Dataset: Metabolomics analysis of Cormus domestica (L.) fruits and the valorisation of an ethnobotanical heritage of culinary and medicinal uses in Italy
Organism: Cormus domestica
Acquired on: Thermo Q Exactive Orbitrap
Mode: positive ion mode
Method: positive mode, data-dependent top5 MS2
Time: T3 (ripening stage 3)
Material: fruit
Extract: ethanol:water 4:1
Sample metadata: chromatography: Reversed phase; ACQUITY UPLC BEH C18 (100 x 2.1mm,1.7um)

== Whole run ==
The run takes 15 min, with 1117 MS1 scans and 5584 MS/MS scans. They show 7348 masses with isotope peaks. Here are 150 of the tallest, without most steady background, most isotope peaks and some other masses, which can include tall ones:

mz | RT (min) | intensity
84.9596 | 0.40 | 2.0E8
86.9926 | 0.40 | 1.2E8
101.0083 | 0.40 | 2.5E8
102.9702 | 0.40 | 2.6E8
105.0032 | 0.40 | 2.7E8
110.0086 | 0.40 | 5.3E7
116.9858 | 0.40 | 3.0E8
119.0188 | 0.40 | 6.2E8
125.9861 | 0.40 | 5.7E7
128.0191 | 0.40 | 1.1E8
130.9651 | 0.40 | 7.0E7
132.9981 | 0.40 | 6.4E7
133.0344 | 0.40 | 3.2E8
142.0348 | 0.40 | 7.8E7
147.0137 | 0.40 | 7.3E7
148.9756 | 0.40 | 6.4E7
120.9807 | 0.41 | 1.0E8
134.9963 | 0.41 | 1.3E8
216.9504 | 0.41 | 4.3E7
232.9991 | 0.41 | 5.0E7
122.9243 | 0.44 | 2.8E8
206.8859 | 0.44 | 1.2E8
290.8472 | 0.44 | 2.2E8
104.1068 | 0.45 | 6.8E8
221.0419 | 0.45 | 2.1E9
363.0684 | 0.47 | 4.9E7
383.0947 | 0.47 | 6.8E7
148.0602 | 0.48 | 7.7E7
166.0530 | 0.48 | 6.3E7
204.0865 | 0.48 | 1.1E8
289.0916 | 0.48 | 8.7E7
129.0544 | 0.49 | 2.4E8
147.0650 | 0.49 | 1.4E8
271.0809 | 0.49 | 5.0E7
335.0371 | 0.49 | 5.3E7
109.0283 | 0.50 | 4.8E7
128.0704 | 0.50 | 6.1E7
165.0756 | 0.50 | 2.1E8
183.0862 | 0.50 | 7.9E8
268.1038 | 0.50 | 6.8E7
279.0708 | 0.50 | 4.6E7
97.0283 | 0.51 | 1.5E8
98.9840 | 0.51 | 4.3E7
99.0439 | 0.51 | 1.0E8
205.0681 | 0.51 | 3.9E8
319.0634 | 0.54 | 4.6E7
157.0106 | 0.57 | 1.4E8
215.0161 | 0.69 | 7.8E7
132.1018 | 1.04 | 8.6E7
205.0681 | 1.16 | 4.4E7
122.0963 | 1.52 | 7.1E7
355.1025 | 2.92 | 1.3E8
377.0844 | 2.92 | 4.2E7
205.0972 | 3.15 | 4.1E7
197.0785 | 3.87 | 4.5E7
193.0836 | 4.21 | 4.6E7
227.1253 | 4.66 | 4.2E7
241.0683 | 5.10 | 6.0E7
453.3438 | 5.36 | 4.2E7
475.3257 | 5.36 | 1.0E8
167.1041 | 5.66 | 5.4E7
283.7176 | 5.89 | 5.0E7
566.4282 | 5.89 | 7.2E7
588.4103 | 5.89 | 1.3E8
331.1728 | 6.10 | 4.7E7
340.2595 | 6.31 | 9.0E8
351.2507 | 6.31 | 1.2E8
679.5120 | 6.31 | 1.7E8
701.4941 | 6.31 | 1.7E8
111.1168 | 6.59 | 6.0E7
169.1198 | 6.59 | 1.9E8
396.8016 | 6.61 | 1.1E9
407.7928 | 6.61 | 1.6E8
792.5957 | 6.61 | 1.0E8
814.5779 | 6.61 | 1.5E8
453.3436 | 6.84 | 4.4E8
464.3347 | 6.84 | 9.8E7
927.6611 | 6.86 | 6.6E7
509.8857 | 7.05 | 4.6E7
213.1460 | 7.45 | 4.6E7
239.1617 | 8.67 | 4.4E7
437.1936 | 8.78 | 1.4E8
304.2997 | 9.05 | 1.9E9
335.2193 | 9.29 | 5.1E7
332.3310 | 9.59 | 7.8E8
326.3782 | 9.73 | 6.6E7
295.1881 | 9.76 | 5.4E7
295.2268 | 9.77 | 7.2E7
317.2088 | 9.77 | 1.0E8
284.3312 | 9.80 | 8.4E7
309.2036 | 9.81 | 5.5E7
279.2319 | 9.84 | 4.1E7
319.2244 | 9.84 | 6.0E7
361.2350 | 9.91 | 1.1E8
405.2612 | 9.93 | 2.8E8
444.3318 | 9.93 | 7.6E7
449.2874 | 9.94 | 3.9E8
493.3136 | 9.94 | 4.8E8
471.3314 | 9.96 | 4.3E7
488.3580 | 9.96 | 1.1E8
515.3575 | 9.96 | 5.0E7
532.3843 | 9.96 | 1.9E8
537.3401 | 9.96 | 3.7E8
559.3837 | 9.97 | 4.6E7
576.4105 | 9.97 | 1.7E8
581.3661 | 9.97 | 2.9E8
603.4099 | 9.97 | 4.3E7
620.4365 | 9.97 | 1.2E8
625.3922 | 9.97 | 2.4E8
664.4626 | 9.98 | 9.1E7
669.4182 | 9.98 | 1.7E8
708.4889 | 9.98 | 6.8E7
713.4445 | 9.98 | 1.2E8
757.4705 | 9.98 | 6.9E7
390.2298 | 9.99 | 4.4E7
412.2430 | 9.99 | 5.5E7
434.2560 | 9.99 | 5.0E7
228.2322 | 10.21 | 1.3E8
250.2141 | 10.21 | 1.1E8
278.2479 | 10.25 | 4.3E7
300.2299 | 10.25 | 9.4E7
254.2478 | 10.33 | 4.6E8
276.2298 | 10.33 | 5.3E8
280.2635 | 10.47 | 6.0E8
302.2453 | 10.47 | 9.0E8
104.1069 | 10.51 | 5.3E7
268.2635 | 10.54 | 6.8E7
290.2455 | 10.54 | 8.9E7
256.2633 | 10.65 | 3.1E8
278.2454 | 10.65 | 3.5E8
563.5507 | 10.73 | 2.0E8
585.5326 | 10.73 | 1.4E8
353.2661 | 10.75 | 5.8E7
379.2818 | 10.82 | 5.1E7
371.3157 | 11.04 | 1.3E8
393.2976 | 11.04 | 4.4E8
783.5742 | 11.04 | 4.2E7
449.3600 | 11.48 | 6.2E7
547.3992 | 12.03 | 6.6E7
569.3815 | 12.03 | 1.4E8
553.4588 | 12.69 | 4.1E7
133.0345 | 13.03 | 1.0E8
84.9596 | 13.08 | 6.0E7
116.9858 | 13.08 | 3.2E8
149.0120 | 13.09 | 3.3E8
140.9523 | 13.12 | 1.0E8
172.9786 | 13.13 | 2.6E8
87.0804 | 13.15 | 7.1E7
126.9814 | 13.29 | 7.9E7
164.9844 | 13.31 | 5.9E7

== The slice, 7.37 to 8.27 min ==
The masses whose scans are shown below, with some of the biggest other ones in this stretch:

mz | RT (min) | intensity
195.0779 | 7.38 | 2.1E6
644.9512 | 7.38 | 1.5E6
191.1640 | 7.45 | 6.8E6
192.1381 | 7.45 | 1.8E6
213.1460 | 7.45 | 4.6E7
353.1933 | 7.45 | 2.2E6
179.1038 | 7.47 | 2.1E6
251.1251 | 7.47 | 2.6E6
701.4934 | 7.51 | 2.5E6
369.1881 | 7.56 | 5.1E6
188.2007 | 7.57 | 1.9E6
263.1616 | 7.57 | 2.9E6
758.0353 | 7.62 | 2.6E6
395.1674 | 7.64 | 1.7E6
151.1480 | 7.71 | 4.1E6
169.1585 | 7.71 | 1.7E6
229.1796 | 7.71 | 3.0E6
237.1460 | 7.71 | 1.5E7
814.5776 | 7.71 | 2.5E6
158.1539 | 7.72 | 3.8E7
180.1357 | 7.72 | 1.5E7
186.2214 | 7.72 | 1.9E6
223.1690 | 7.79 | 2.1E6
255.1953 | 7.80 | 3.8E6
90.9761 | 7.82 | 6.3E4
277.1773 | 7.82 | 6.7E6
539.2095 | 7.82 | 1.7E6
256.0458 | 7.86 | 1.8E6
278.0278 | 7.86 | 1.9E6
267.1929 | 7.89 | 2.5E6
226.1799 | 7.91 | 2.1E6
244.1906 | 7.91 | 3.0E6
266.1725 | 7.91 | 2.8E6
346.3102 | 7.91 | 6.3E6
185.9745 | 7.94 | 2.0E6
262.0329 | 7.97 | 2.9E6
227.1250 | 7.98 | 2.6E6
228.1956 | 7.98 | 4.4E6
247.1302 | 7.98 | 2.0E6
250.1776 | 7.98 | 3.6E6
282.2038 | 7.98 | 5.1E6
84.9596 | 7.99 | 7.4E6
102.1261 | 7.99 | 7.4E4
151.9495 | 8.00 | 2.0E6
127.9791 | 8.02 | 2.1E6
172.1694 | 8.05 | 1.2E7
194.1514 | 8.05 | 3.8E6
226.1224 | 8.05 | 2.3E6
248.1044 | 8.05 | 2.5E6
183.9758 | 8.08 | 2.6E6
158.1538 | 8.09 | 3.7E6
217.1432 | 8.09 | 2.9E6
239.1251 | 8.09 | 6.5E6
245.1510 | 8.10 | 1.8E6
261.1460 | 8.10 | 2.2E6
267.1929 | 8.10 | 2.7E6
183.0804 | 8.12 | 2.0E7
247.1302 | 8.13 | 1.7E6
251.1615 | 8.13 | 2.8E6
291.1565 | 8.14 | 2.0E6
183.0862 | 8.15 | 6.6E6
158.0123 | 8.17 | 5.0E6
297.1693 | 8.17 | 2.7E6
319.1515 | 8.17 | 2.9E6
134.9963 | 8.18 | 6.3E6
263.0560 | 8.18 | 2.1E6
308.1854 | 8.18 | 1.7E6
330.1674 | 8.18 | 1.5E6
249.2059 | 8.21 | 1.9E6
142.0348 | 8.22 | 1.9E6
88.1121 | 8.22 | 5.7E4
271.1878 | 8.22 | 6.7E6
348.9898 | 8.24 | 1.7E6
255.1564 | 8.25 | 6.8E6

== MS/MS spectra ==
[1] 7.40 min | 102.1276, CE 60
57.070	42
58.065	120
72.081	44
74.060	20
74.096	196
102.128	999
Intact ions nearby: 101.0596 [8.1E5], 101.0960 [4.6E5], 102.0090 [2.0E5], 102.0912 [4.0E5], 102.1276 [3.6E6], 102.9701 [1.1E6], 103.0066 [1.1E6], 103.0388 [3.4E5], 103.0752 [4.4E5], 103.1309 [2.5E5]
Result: Tentatively Triethylamine, CCN(CC)CC (C6H15N, [M+H]+). Class: Organonitrogen compounds.
Peak formulas, by exact mass:
- 57.070 C4H9+ (C2H7N lost)
- 58.065 C3H8N+ (C3H8 lost)
- 72.081 C4H10N+ (C2H6 lost)
- 74.096 C4H12N+ (C2H4 lost)
- 102.128 C6H16N+ (precursor)
Ranked candidates for C6H15N [M+H]+:
- Triethylamine, CCN(CC)CC, p=62%
- something else, p=38%

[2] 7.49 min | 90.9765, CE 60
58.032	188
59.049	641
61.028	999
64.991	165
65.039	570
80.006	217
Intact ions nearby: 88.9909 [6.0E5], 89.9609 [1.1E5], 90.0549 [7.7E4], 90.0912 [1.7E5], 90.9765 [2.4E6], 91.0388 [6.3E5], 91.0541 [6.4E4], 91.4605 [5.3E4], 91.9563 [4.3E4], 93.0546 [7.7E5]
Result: Not annotated.

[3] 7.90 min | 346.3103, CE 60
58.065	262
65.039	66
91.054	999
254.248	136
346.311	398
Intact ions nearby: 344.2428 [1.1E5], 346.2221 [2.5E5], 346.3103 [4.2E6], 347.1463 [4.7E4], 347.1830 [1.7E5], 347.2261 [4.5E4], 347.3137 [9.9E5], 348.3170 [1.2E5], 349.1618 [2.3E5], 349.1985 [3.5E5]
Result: Tentatively CC(=O)CCCCCCCCCCCC[N+](C)(C)Cc1ccccc1 or a related isomer (C23H40NO, [M]+). Class: Benzene and substituted derivatives.
Peak formulas, by exact mass:
- 58.065 C3H8N+
- 65.039 C5H5+
- 91.054 C7H7+
- 254.248 C16H32NO+ (C7H8 lost)
- 346.311 C23H40NO+ (precursor)

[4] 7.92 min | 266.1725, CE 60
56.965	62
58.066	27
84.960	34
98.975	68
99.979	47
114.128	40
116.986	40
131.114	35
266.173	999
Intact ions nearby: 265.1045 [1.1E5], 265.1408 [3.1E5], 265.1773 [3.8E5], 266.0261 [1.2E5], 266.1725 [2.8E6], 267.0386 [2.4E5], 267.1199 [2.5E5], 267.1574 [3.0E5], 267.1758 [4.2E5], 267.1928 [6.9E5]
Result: Ion formula C13H25NNaO3+; adduct and structure open. Another ion of the same compound would help confirm this.

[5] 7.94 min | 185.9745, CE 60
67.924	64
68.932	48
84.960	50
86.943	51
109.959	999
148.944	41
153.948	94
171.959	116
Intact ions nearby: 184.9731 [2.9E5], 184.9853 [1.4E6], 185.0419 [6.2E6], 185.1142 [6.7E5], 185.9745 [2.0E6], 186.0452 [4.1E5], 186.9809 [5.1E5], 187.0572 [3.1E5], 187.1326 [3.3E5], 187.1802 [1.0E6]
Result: Reads as inorganic or metal-containing ion.

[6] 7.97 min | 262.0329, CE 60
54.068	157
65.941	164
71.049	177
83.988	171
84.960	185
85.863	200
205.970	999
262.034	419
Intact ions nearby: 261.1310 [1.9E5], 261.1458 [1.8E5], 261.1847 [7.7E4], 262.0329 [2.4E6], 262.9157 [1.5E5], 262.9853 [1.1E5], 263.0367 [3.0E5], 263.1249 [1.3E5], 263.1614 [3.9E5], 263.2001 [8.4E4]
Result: Reads as inorganic or metal-containing ion.

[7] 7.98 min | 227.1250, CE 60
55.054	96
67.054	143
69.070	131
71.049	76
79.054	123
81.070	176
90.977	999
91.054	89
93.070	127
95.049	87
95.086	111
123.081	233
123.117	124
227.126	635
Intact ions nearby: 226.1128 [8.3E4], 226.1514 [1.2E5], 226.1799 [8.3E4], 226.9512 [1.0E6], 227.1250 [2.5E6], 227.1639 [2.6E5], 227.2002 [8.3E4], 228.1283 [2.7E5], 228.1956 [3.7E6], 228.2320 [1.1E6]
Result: Best ion formula, uncertain: C10H20NaO4+. This spectrum alone may not be enough to confirm it.
Peak formulas, by exact mass:
- 55.054 C4H7+
- 67.054 C5H7+
- 69.070 C5H9+
- 71.049 C4H7O+
- 79.054 C6H7+
- 81.070 C6H9+
- 91.054 C7H7+
- 93.070 C7H9+
- 95.049 C6H7O+
- 95.086 C7H11+
- 123.081 C8H11O+
- 123.117 C9H15+
- 227.126 C10H20NaO4+ (precursor)

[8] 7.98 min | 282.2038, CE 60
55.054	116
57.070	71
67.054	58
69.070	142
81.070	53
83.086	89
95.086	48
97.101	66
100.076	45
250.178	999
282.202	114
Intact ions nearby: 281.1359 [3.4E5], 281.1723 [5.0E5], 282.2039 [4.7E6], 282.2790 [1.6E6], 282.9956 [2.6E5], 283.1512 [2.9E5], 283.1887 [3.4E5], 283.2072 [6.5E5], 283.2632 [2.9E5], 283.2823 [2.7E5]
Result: Losses from the precursor: CH4O to 250.178. Fragments with one fitting formula: 97.101 C7H13+, 83.086 C6H11+, 81.070 C6H9+, 69.070 C5H9+, 67.054 C5H7+, 57.070 C4H9+, 55.054 C4H7+. Tentative formulas, best first: C14H29NNaO3+, score 0.10.

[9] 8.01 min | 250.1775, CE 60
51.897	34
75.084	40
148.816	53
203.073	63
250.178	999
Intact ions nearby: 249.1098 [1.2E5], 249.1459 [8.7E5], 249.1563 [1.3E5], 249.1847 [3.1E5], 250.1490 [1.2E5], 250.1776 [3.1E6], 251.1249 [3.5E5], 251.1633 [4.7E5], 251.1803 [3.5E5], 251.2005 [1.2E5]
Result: Ion formula C13H25NNaO2+; adduct and structure open. Another ion of the same compound would help confirm this.

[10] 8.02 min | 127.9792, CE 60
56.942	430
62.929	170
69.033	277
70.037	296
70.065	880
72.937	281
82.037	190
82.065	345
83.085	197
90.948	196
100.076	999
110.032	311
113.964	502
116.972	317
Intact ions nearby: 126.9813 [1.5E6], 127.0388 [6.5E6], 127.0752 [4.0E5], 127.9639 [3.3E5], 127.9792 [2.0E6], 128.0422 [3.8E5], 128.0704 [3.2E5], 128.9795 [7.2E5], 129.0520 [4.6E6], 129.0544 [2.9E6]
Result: Not annotated.

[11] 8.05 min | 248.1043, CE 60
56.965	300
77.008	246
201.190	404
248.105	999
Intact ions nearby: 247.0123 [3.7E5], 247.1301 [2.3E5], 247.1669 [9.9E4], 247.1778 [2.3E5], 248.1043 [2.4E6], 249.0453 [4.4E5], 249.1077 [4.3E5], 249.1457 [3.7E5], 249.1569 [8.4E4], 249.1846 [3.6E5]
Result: Ion formula C15H15NNaO+; adduct and structure open. Another ion of the same compound would help confirm this.

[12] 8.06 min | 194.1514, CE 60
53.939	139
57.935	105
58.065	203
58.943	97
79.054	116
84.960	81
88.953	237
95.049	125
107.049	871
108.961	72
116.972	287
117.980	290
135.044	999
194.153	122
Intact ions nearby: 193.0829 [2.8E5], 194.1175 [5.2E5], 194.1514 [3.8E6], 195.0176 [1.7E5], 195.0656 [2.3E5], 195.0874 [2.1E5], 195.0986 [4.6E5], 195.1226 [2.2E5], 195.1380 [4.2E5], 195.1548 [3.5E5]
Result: Ion formula C10H21NNaO+; adduct and structure open. Another ion of the same compound would help confirm this. Some main peaks are unassigned, so the spectrum may be mixed.

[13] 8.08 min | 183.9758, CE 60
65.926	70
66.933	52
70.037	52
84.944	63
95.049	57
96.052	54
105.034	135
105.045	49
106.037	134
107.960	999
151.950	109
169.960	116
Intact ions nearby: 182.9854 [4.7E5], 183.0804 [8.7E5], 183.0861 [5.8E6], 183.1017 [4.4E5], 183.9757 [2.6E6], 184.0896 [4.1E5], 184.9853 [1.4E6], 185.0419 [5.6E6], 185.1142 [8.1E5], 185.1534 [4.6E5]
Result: Reads as inorganic or metal-containing ion.

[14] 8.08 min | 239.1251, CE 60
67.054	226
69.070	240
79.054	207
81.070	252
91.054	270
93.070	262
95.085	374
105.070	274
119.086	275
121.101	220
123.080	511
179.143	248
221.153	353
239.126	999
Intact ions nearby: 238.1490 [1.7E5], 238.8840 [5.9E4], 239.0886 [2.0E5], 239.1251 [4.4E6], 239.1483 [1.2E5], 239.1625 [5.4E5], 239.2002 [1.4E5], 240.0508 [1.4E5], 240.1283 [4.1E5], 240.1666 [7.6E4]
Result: Likely formula C11H20O4 ([M+Na]+, ion C11H20NaO4+). A better scan would help confirm this.
Peak formulas, by exact mass:
- 67.054 C5H7+
- 69.070 C5H9+
- 79.054 C6H7+
- 81.070 C6H9+
- 91.054 C7H7+
- 93.070 C7H9+
- 95.085 C7H11+
- 105.070 C8H9+
- 119.086 C9H11+
- 121.101 C9H13+
- 123.080 C8H11O+
- 239.126 C11H20NaO4+ (precursor)

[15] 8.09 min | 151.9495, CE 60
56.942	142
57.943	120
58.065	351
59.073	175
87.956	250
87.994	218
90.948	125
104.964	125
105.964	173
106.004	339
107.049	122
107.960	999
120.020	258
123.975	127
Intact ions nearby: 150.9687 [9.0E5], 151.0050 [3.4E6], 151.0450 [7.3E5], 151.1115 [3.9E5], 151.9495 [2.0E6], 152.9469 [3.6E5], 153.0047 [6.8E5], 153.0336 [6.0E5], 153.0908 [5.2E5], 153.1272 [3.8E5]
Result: Losses from the precursor: CO2 to 107.960.

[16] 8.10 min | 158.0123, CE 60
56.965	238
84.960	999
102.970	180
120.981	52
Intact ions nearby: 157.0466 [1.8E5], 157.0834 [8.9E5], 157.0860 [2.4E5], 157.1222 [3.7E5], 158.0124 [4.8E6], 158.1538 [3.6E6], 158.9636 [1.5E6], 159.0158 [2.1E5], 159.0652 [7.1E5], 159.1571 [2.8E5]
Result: Reads as inorganic or metal-containing ion.

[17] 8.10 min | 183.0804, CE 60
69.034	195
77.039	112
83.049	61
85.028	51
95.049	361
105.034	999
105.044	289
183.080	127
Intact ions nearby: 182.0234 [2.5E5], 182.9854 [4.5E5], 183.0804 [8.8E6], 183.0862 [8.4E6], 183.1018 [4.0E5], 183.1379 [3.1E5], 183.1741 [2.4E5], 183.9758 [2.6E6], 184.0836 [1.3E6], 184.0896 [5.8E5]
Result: Likely Benzophenone, O=C(c1ccccc1)c1ccccc1 (C13H10O, [M+H]+). Class: Benzene and substituted derivatives. The spectrum may be mixed.
Peak formulas, by exact mass:
- 69.034 C4H5O+
- 77.039 C6H5+ phenyl
- 83.049 C5H7O+
- 95.049 C6H7O+ (C7H4 lost)
- 105.034 C7H5O+ benzoyl
- 183.080 C13H11O+ (precursor)
Ranked candidates for C13H10O [M+H]+:
- Benzophenone, O=C(c1ccccc1)c1ccccc1, p=70%
- C=C1C=CC=C1C(=O)c1ccccc1 (in silico), p=3%
- something else, p=27%

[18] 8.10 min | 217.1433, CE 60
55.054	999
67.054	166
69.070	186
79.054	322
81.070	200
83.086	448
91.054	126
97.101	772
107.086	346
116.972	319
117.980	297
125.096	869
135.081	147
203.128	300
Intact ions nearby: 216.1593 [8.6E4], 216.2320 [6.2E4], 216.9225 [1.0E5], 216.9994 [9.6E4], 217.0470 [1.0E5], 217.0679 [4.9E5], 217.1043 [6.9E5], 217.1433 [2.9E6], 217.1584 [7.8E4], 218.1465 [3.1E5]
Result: Elutes with scan 14, and together they fit one molecule, C11H20O4, as [M+Na]+ there and [M+H]+ here. Without that clue: A weak lead: MG 8:0;O, C11H22O5, [M+H-H2O]+.
Peak formulas, by exact mass:
- 55.054 C4H7+
- 67.054 C5H7+
- 69.070 C5H9+
- 79.054 C6H7+
- 81.070 C6H9+
- 83.086 C6H11+
- 91.054 C7H7+
- 97.101 C7H13+
- 107.086 C8H11+
- 125.096 C8H13O+ (C3H8O3 lost)
- 135.081 C9H11O+
- 203.128 C10H19O4+ (CH2 lost)

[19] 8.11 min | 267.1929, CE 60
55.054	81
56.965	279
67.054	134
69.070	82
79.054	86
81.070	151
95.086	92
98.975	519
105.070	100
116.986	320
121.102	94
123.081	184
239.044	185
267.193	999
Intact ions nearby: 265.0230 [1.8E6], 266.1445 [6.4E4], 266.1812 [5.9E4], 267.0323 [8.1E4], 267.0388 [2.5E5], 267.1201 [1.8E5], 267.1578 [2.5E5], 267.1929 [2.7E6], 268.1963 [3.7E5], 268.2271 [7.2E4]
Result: Likely formula C14H28O3 ([M+Na]+, ion C14H28NaO3+).

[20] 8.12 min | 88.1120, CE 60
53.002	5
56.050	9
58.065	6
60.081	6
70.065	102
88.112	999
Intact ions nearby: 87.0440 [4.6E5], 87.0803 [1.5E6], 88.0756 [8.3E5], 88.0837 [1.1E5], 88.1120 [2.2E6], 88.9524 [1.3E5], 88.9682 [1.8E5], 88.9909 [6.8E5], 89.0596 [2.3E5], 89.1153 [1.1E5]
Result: Ion formula C5H14N+; adduct and structure open.

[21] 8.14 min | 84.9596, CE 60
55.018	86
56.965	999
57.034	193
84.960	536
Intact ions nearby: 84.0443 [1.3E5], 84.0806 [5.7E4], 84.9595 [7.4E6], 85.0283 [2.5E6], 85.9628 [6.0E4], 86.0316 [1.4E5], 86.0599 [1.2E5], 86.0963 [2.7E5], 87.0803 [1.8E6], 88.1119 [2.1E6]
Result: Reads as inorganic or metal-containing ion.

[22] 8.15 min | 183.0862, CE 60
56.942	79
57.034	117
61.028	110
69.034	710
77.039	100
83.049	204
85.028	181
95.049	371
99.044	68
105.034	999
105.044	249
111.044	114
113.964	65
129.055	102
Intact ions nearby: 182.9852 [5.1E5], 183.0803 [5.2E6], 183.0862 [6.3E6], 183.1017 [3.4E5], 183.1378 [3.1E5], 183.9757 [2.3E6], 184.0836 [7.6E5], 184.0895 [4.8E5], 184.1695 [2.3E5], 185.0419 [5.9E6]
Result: Best ion formula, uncertain: C6H15O6+. The spectrum may be mixed.

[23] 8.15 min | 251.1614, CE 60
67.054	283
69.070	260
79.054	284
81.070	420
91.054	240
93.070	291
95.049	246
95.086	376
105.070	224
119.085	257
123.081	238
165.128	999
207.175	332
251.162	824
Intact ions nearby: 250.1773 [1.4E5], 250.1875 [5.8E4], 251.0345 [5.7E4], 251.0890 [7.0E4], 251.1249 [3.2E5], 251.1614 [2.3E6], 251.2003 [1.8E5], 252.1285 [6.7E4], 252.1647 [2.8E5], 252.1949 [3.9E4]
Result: Fragments with one fitting formula: 95.086 C7H11+, 81.070 C6H9+, 69.070 C5H9+, 67.054 C5H7+.

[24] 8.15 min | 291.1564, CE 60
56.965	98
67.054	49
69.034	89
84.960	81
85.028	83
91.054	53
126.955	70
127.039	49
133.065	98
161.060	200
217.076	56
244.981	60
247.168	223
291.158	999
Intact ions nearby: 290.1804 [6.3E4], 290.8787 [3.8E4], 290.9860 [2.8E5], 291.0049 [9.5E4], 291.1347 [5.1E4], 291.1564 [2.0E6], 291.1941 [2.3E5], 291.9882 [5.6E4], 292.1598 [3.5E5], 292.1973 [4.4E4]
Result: Losses from the precursor: CO2 to 247.168. Fragments with one fitting formula: 127.039 C6H7O3+, 91.054 C7H7+, 85.028 C4H5O2+, 69.034 C4H5O+, 67.054 C5H7+. Often a marker: 91.054 (benzyl or tropylium); isomers are possible.

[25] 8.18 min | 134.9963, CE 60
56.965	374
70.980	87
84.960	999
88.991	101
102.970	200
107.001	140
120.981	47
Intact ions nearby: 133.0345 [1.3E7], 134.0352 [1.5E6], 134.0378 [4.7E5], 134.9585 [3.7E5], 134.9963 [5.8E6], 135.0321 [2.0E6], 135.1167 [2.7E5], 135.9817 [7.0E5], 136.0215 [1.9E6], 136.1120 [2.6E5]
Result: Probably not a sample metabolite as such: calcium adduct ion, CaC2H7O4+.

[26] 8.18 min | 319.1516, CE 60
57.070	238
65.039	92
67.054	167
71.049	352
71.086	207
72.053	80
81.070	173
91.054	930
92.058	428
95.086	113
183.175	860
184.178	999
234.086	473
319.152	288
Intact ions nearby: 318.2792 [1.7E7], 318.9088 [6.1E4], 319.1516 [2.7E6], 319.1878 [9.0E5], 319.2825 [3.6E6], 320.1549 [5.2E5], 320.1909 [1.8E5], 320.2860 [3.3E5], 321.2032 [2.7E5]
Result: Likely formula C16H24O5 ([M+Na]+, ion C16H24NaO5+). A better scan would help confirm this. The spectrum may be mixed.
Peak formulas, by exact mass:
- 57.070 C4H9+
- 65.039 C5H5+
- 67.054 C5H7+
- 71.049 C4H7O+
- 71.086 C5H11+
- 81.070 C6H9+
- 91.054 C7H7+
- 95.086 C7H11+
- 183.175 C12H23O+
- 234.086 C11H15NaO4+•
- 319.152 C16H24NaO5+ (precursor)

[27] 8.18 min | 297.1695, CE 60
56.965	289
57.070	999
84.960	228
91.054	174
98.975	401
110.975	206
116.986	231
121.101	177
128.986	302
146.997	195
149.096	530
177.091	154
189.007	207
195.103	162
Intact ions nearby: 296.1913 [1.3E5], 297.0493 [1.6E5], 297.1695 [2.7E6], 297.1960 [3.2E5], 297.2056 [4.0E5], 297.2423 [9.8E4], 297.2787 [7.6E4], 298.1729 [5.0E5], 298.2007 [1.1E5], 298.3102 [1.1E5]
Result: Appears at about the same time as scan 26, and together they fit one molecule, C16H24O5, as [M+Na]+ there and [M+H]+ here. So this ion is probably C16H25O5+.
Peak formulas, by exact mass:
- 57.070 C4H9+
- 91.054 C7H7+
- 121.101 C9H13+
- 149.096 C10H13O+
- 177.091 C11H13O2+

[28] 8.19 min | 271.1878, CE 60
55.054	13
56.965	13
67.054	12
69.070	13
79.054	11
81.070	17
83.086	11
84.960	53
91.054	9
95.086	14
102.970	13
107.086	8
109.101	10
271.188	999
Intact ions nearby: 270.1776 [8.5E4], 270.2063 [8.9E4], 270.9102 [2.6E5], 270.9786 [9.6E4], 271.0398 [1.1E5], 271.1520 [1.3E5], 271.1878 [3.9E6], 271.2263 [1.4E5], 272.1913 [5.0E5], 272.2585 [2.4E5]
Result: Likely formula C13H28O4 ([M+Na]+, ion C13H28NaO4+). Class: Organooxygen compounds. Another ion of the same compound would help confirm this.
Peak formulas, by exact mass:
- 55.054 C4H7+
- 67.054 C5H7+
- 69.070 C5H9+
- 79.054 C6H7+
- 81.070 C6H9+
- 83.086 C6H11+
- 91.054 C7H7+
- 95.086 C7H11+
- 107.086 C8H11+
- 109.101 C8H13+
- 271.188 C13H28NaO4+ (precursor)

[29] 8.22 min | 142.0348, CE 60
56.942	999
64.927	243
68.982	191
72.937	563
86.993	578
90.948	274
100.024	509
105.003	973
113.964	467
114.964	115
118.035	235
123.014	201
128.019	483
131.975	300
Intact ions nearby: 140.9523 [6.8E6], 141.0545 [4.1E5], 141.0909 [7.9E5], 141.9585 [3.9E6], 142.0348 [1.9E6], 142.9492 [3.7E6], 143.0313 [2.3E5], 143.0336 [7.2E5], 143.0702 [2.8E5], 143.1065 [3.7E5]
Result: Losses from the precursor: C2H2O to 100.024. The spectrum may be mixed.

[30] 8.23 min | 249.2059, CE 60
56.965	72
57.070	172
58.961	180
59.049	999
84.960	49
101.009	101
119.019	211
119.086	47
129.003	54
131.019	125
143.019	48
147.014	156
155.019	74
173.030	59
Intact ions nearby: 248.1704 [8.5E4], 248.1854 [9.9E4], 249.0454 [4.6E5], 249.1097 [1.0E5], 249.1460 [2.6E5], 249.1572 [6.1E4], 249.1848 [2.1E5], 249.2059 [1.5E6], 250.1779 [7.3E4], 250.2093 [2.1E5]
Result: Appears at about the same time as scan 28, and the two masses fit one molecule, C13H28O4, as [M+Na]+ there and [M+H]+ here. That would make the ion C13H29O4+.
Peak formulas, by exact mass:
- 57.070 C4H9+
- 59.049 C3H7O+
- 119.086 C9H11+

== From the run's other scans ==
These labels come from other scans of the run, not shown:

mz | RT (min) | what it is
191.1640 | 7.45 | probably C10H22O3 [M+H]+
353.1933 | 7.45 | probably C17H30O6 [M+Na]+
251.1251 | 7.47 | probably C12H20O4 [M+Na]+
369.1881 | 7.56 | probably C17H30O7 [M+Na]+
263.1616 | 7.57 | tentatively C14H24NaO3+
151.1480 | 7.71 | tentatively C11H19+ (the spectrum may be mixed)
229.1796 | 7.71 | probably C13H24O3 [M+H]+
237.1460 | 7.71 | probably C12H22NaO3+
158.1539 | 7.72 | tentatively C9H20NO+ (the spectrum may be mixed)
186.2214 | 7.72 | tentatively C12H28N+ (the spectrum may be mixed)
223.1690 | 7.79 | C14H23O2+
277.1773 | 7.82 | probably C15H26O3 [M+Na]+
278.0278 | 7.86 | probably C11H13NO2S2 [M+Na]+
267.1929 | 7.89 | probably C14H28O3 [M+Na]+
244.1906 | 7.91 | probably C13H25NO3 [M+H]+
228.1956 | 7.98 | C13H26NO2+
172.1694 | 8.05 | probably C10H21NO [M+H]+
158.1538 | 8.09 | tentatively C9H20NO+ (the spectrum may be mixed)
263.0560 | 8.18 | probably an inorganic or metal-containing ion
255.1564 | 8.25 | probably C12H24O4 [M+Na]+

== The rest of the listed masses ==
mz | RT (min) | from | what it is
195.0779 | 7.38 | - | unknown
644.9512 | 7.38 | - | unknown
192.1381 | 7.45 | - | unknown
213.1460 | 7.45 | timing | probably [M+Na]+ of the molecule that gives 191.1640 (C10H22O3)
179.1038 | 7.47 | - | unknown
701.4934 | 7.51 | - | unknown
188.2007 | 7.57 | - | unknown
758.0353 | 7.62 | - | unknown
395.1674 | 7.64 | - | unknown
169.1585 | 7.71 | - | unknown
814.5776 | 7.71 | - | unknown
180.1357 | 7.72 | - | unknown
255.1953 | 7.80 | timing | probably [M+H]+ of the molecule that gives 277.1773 (C15H26O3)
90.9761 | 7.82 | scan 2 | unknown
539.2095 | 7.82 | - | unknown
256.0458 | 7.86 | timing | probably [M+H]+ of the molecule that gives 278.0278 (C11H13NO2S2)
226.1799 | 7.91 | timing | probably [M+H-H2O]+ of the molecule that gives 244.1906 (C13H25NO3)
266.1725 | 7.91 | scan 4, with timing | probably [M+Na]+ of the molecule that gives 244.1906 (C13H25NO3)
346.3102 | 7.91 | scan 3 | tentatively CC(=O)CCCCCCCCCCCC[N+](C)(C)Cc1ccccc1 or an isomer, C23H40NO [M]+, usually a lab contaminant
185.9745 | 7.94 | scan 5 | probably an inorganic or metal-containing ion
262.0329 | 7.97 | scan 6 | probably an inorganic or metal-containing ion
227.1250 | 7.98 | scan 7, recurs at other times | tentatively C10H20NaO4+ (perhaps background, or a peak's tail)
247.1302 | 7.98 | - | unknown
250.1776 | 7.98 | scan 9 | probably C13H25NNaO2+
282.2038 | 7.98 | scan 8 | unknown
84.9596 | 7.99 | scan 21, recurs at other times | probably an inorganic or metal-containing ion (perhaps background, or a peak's tail)
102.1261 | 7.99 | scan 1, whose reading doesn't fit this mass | unknown
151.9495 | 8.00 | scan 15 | unknown
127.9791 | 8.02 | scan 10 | unknown
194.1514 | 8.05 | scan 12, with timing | probably [M+Na]+ of the molecule that gives 172.1694 (C10H21NO)
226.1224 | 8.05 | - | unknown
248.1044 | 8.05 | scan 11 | probably C15H15NNaO+
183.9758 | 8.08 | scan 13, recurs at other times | probably an inorganic or metal-containing ion (perhaps background, or a peak's tail)
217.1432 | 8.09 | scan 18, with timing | tentatively MG 8:0;O, C11H22O5 [M+H-H2O]+, though it may just be [M+H]+ of the molecule that gives 239.1251 (C11H20O4)
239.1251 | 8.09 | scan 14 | probably C11H20O4 [M+Na]+
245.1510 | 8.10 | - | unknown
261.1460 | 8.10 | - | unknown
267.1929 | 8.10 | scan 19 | probably C14H28O3 [M+Na]+
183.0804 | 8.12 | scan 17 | likely Benzophenone, C13H10O [M+H]+ (the spectrum may be mixed), usually a lab contaminant
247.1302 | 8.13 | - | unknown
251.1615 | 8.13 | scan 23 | unknown
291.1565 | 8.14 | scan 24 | unknown
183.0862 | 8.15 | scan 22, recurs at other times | tentatively C6H15O6+ (the spectrum may be mixed) (perhaps background, or a peak's tail)
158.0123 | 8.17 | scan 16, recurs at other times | probably an inorganic or metal-containing ion (perhaps background, or a peak's tail)
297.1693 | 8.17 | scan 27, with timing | probably [M+H]+ of the molecule that gives 319.1515 (C16H24O5)
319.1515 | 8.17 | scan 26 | probably C16H24O5 [M+Na]+ (the spectrum may be mixed)
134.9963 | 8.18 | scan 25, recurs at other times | probably a calcium adduct ion (perhaps background, or a peak's tail)
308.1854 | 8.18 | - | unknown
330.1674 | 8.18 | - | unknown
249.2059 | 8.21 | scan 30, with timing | probably [M+H]+ of the molecule that gives 271.1878 (C13H28O4)
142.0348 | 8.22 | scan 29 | unknown
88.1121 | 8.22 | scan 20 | probably C5H14N+
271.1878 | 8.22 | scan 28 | probably C13H28O4 [M+Na]+
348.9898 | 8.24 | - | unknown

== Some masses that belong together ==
- At 7.45 min, 2 masses probably come from one molecule, C10H22O3: 191.1640 [M+H]+ and 213.1460 [M+Na]+.
- At 7.82 min, 2 masses probably come from one molecule, C15H26O3: 277.1773 [M+Na]+ and 255.1953 [M+H]+.
- At 7.86 min, 2 masses probably come from one molecule, C11H13NO2S2: 278.0278 [M+Na]+ and 256.0458 [M+H]+.
- At 7.91 min, 3 masses probably come from one molecule, C13H25NO3: 244.1906 [M+H]+, 266.1725 [M+Na]+ and 226.1799 [M+H-H2O]+.
- At 8.05 min, 2 masses probably come from one molecule, C10H21NO: 172.1694 [M+H]+ and 194.1514 [M+Na]+.
- At 8.17 min, 2 masses probably come from one molecule, C16H24O5: 319.1515 [M+Na]+ and 297.1693 [M+H]+.
- At 8.22 min, 2 masses probably come from one molecule, C13H28O4: 271.1878 [M+Na]+ and 249.2059 [M+H]+.